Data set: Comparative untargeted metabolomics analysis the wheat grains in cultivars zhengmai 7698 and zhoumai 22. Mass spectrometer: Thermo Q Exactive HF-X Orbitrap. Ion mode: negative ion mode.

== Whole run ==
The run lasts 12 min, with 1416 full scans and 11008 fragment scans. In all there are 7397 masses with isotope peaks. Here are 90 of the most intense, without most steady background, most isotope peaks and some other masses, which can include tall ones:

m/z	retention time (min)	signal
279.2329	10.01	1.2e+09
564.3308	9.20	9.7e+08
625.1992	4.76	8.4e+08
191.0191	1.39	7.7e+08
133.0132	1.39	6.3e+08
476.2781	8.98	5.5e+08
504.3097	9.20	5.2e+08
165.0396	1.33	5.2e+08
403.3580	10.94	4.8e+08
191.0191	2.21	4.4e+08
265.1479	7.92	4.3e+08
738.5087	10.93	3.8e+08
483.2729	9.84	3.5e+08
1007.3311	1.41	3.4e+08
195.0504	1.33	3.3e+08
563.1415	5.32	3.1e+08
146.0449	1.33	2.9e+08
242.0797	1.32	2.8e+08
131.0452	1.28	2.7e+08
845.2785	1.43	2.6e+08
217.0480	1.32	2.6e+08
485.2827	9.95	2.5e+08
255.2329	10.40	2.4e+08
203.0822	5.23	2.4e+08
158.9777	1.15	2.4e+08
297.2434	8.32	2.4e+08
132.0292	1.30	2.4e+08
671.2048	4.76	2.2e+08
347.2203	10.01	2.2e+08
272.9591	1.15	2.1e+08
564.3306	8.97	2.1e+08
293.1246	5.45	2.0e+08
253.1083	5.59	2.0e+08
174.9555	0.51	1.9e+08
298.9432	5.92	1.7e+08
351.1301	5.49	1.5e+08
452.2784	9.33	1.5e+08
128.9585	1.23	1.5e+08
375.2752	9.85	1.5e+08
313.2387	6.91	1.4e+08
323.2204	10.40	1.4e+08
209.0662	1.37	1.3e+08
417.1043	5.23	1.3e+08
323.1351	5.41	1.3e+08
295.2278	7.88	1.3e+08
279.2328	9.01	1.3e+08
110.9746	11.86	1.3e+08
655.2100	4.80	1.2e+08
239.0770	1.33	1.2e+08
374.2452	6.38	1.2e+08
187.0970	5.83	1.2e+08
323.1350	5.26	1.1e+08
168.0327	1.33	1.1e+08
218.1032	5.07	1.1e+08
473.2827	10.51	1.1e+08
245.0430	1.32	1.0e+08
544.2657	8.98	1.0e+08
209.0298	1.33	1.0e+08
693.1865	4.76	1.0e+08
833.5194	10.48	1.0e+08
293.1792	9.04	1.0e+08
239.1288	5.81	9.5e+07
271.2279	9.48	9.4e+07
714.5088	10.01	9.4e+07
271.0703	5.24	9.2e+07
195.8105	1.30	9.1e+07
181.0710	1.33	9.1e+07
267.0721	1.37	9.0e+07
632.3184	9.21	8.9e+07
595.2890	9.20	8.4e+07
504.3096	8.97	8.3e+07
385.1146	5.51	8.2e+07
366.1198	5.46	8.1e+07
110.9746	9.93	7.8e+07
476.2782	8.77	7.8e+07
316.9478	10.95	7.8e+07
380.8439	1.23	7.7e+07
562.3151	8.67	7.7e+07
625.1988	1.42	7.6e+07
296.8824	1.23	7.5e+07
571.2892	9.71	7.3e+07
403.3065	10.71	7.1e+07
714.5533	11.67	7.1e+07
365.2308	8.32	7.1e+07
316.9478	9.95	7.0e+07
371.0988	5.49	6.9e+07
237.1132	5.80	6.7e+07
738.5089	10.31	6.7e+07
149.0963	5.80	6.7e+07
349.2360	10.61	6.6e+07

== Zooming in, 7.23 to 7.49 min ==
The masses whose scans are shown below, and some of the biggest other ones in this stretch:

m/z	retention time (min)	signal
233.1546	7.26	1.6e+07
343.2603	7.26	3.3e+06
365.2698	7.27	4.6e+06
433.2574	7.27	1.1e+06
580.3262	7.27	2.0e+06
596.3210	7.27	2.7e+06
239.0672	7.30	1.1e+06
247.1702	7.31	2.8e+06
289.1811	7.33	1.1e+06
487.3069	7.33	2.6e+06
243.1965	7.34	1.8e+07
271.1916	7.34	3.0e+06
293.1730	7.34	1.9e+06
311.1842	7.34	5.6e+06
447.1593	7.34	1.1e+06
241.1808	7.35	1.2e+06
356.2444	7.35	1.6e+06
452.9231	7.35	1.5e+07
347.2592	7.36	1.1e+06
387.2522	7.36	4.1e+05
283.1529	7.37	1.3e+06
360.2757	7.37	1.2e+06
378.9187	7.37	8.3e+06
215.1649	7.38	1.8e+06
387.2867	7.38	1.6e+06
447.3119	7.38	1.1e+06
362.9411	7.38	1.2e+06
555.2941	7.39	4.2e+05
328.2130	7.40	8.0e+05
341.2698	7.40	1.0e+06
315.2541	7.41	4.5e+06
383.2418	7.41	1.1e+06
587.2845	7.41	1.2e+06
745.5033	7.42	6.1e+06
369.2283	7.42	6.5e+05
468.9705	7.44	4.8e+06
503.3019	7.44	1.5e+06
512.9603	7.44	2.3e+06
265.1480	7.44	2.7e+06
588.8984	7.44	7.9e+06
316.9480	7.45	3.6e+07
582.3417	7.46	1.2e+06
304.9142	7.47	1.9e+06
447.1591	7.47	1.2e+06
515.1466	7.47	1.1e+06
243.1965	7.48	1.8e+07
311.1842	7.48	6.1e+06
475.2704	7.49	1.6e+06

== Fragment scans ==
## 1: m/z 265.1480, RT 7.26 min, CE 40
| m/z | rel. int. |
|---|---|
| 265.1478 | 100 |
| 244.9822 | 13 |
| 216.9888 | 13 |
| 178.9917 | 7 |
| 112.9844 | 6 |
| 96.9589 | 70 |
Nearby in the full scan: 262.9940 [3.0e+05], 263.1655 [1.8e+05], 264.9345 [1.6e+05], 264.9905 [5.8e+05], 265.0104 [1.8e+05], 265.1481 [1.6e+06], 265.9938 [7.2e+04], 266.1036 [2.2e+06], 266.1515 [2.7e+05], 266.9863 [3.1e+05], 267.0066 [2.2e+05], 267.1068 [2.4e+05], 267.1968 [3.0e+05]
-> Tentative formulas, best first: C12H25O4S- 0.09.

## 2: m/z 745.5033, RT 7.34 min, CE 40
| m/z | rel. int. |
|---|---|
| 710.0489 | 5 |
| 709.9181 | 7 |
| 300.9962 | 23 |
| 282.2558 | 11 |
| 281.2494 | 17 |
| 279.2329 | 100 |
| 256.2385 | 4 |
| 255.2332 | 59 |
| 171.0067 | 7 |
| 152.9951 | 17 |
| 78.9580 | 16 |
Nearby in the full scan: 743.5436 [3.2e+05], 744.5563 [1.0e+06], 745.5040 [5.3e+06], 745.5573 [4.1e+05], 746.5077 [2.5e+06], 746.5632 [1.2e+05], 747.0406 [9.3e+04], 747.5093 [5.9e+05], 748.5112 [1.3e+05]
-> The ion is C40H74O10P-. This scan alone may not settle the call.

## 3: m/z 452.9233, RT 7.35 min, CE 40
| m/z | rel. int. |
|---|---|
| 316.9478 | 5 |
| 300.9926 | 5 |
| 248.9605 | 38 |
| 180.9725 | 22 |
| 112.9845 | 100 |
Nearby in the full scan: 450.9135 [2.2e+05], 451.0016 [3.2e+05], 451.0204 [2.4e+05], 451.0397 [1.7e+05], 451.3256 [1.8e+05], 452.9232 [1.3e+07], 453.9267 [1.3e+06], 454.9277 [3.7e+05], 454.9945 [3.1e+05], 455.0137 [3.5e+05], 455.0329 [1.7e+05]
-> Likely inorganic or metal-containing ion.

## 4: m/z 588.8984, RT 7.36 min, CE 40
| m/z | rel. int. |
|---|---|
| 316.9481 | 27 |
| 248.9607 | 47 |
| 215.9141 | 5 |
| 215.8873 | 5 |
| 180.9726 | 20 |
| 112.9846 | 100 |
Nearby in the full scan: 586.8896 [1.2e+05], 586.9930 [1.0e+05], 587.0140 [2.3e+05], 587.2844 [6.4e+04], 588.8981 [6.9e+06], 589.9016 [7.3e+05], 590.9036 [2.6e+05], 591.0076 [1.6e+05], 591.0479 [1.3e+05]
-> Likely inorganic or metal-containing ion.

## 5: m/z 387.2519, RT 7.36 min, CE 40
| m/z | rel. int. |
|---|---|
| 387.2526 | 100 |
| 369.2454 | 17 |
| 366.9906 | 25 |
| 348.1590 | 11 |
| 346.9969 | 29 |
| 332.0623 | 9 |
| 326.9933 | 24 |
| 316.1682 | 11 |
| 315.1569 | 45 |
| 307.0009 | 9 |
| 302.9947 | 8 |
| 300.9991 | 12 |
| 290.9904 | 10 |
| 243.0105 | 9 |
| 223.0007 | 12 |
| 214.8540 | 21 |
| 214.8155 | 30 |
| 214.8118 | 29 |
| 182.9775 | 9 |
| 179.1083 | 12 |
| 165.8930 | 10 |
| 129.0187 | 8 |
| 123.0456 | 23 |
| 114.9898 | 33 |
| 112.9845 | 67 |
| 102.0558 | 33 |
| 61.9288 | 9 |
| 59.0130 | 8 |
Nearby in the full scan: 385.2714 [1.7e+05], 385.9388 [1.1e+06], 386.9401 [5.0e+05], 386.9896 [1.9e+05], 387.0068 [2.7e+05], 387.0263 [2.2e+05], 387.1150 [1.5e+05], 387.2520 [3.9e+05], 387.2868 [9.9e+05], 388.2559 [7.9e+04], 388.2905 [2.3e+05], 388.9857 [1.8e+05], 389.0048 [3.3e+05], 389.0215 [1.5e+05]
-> Unknown. The spectrum may be mixed.

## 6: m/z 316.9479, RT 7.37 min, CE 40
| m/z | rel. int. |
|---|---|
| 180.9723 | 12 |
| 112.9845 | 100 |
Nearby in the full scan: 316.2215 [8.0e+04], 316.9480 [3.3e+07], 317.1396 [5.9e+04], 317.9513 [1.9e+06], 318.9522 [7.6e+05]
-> Probably not a sample metabolite as such: salt cluster ion, C5HO6F6Na2-.

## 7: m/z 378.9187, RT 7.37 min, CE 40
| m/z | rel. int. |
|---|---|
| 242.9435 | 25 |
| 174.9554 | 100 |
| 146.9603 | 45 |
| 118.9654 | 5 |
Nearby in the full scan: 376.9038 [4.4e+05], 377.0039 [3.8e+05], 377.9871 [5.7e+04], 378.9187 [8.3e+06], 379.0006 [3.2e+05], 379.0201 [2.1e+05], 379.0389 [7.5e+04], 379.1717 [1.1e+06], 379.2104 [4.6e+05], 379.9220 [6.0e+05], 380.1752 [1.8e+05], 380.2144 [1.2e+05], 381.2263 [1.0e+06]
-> Likely inorganic or metal-containing ion.

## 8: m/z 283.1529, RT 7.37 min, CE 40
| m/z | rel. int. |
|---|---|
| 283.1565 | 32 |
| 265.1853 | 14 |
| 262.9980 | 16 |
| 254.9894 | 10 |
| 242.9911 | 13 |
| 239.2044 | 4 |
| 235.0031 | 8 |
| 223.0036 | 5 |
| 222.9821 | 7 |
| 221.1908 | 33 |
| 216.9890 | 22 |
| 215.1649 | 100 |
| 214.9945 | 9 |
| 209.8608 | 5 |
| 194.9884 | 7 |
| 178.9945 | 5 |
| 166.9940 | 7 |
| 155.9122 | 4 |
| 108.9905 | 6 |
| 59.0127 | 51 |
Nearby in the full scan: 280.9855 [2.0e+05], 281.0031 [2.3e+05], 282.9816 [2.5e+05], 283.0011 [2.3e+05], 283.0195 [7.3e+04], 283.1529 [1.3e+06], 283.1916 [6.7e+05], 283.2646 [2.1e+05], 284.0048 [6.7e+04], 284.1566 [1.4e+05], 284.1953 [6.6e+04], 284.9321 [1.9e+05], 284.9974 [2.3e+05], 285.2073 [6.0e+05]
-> Ion formula probably C13H24NaO5-. This ion alone may not settle the call. The spectrum may be mixed.

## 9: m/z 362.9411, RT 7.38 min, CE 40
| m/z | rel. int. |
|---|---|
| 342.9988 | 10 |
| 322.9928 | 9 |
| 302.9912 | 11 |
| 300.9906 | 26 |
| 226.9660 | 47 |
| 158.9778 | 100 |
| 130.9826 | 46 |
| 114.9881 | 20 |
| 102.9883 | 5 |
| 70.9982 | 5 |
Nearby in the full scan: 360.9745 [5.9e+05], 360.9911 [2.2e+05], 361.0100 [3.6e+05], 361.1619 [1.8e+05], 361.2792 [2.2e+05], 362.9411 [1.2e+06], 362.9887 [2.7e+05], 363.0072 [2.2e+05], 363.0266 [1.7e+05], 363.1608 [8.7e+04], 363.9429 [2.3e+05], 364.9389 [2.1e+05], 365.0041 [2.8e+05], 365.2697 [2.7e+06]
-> Likely inorganic or metal-containing ion.

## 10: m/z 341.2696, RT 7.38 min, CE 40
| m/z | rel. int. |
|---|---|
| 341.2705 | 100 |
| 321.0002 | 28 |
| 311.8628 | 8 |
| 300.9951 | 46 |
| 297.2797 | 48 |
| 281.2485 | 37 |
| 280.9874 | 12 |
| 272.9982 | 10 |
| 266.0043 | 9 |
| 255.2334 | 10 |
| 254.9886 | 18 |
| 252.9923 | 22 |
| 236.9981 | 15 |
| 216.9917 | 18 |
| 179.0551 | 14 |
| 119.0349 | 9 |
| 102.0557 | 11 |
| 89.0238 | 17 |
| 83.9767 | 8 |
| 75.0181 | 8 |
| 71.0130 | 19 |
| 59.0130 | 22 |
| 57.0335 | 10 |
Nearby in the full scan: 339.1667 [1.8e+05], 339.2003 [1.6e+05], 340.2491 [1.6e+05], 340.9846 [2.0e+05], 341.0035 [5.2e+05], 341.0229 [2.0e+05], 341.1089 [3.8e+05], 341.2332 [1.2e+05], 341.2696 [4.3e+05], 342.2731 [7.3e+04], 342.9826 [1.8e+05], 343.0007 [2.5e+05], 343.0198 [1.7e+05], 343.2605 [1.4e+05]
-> No confident match or formula. The spectrum may be mixed.

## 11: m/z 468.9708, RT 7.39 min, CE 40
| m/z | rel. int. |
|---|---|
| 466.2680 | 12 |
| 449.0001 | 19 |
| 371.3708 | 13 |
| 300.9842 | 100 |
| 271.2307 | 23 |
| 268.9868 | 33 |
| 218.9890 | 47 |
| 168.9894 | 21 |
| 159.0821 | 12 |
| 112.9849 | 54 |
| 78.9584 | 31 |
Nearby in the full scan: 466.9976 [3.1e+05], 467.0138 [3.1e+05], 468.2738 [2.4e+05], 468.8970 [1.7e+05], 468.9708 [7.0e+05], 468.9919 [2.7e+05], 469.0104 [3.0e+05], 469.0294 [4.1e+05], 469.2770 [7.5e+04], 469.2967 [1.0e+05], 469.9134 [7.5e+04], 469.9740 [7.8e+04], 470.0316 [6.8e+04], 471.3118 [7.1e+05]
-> Likely inorganic or metal-containing ion. The spectrum may be mixed.

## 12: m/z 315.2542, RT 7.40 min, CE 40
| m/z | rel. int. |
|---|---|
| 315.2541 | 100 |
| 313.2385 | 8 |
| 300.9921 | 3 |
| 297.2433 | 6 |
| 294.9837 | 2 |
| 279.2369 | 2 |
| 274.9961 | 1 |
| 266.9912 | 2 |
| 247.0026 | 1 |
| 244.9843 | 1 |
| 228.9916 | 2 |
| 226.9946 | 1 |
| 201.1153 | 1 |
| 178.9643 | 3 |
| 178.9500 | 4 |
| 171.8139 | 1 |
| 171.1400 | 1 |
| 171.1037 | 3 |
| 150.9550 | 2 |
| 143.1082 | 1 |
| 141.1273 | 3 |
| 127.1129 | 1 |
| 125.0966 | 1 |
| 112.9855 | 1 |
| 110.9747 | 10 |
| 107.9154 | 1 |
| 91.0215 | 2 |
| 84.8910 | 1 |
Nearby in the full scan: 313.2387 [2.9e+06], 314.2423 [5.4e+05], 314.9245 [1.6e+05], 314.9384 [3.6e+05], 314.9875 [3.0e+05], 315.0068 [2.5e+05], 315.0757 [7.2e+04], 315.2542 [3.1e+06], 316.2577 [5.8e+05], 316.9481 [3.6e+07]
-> Unknown.

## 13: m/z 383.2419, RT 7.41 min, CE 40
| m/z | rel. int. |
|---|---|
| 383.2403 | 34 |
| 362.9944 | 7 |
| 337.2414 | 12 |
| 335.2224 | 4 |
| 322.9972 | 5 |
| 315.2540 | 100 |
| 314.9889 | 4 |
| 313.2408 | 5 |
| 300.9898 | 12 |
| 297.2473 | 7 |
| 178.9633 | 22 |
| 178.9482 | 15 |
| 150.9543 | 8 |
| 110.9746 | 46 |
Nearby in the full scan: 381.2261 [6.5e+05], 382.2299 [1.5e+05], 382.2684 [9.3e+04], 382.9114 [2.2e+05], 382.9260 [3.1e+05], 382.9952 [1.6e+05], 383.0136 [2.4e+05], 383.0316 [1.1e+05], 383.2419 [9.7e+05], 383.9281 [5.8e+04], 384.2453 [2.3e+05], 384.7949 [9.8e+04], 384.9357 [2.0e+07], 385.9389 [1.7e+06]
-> The ion is C19H36NaO6-. This ion alone may not settle the call. The spectrum may be mixed.

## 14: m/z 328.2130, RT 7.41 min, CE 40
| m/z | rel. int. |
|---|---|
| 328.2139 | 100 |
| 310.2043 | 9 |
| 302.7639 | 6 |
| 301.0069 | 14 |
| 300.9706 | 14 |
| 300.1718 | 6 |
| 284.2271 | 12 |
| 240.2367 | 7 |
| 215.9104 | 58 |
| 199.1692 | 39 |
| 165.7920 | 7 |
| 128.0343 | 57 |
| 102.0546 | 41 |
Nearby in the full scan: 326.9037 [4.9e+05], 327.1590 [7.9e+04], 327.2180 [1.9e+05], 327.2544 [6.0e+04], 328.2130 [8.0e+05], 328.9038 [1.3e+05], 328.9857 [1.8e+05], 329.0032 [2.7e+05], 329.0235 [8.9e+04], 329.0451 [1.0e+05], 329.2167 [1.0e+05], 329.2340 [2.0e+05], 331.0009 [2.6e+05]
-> Precursor loses C5H7NO3 to 199.1692.

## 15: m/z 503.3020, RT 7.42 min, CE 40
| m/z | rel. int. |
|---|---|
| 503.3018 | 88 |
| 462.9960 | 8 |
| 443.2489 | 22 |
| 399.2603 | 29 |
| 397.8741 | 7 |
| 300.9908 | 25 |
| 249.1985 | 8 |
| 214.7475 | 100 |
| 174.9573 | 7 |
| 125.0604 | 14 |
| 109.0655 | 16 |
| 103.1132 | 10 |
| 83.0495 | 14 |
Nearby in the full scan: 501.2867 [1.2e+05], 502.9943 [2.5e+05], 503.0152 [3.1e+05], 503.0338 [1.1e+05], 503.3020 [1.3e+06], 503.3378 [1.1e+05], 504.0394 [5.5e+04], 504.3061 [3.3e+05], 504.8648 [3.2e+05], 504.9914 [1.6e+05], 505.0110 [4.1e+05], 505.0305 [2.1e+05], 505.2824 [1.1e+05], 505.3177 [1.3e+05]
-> No confident match or formula.

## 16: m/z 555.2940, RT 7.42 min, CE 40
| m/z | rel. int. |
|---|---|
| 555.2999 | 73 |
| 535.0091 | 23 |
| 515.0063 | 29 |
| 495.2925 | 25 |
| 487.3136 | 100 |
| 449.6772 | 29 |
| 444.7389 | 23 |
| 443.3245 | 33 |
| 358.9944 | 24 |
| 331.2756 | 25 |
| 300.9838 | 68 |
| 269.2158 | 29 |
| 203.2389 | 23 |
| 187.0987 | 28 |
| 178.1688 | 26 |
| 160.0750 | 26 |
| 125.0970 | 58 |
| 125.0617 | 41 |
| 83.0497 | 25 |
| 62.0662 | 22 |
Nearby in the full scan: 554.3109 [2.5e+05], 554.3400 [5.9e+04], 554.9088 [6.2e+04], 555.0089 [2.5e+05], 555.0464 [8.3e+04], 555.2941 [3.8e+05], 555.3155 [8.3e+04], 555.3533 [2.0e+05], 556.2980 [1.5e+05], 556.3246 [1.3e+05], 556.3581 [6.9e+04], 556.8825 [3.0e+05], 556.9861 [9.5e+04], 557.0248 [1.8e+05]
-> No confident match or formula. The spectrum may be mixed.

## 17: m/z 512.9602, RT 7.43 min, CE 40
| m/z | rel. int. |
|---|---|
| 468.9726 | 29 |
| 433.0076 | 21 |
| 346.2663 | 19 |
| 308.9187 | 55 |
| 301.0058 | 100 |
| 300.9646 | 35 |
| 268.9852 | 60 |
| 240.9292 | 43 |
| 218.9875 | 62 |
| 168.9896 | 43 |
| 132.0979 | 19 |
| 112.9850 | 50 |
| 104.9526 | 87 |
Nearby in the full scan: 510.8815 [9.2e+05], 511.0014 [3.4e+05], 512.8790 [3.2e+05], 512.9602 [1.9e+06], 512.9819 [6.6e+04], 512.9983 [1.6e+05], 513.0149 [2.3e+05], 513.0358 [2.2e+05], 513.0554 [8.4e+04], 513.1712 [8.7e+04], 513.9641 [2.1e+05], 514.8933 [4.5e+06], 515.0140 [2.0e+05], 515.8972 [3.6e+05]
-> Likely inorganic or metal-containing ion.

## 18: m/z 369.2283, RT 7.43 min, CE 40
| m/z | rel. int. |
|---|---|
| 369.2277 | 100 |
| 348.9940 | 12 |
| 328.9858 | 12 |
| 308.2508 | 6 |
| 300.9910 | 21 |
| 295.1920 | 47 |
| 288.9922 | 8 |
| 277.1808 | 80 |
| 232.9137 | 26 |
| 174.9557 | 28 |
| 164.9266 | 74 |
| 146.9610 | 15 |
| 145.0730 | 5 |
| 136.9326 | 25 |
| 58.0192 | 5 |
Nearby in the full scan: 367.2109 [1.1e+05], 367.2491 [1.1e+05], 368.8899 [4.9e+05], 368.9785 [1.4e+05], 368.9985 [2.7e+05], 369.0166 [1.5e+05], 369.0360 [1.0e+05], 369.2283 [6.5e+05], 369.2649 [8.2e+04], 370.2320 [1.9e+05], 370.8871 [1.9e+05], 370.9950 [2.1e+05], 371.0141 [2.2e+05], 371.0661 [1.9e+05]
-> Ion formula probably C20H33O6-. This ion alone may not settle the call. The spectrum may be mixed.

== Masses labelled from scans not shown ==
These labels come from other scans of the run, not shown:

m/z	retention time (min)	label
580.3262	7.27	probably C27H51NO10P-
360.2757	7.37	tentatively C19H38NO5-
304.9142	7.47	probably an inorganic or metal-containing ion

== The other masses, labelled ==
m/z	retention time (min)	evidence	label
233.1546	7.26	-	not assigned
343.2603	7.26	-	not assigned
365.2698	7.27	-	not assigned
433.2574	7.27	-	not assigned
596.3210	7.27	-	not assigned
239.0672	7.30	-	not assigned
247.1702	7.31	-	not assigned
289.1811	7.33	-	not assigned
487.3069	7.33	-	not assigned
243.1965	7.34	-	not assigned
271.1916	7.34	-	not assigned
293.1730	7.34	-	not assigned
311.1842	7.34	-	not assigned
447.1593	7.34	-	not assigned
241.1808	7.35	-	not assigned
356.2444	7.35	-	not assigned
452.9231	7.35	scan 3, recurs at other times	probably an inorganic or metal-containing ion (perhaps background, or a peak's tail)
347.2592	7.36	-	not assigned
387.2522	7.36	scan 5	not assigned
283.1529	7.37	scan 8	tentatively C13H24NaO5- (the spectrum may be mixed)
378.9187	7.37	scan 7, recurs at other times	probably an inorganic or metal-containing ion (perhaps background, or a peak's tail)
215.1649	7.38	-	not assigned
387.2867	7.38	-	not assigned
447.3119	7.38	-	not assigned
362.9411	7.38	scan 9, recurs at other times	probably an inorganic or metal-containing ion (perhaps background, or a peak's tail)
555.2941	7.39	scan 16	not assigned
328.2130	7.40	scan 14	not assigned
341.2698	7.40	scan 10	not assigned
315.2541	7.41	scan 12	not assigned
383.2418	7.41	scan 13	probably C19H36NaO6- (the spectrum may be mixed)
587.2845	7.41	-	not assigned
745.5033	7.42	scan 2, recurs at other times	probably C40H74O10P- (perhaps background, or a peak's tail)
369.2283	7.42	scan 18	tentatively C20H33O6- (the spectrum may be mixed)
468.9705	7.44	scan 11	probably an inorganic or metal-containing ion
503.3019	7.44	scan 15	not assigned
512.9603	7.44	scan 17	probably an inorganic or metal-containing ion
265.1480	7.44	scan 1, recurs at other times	not assigned (perhaps background, or a peak's tail)
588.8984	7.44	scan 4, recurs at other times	probably an inorganic or metal-containing ion (perhaps background, or a peak's tail)
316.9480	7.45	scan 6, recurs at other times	probably a salt cluster ion (perhaps background, or a peak's tail)
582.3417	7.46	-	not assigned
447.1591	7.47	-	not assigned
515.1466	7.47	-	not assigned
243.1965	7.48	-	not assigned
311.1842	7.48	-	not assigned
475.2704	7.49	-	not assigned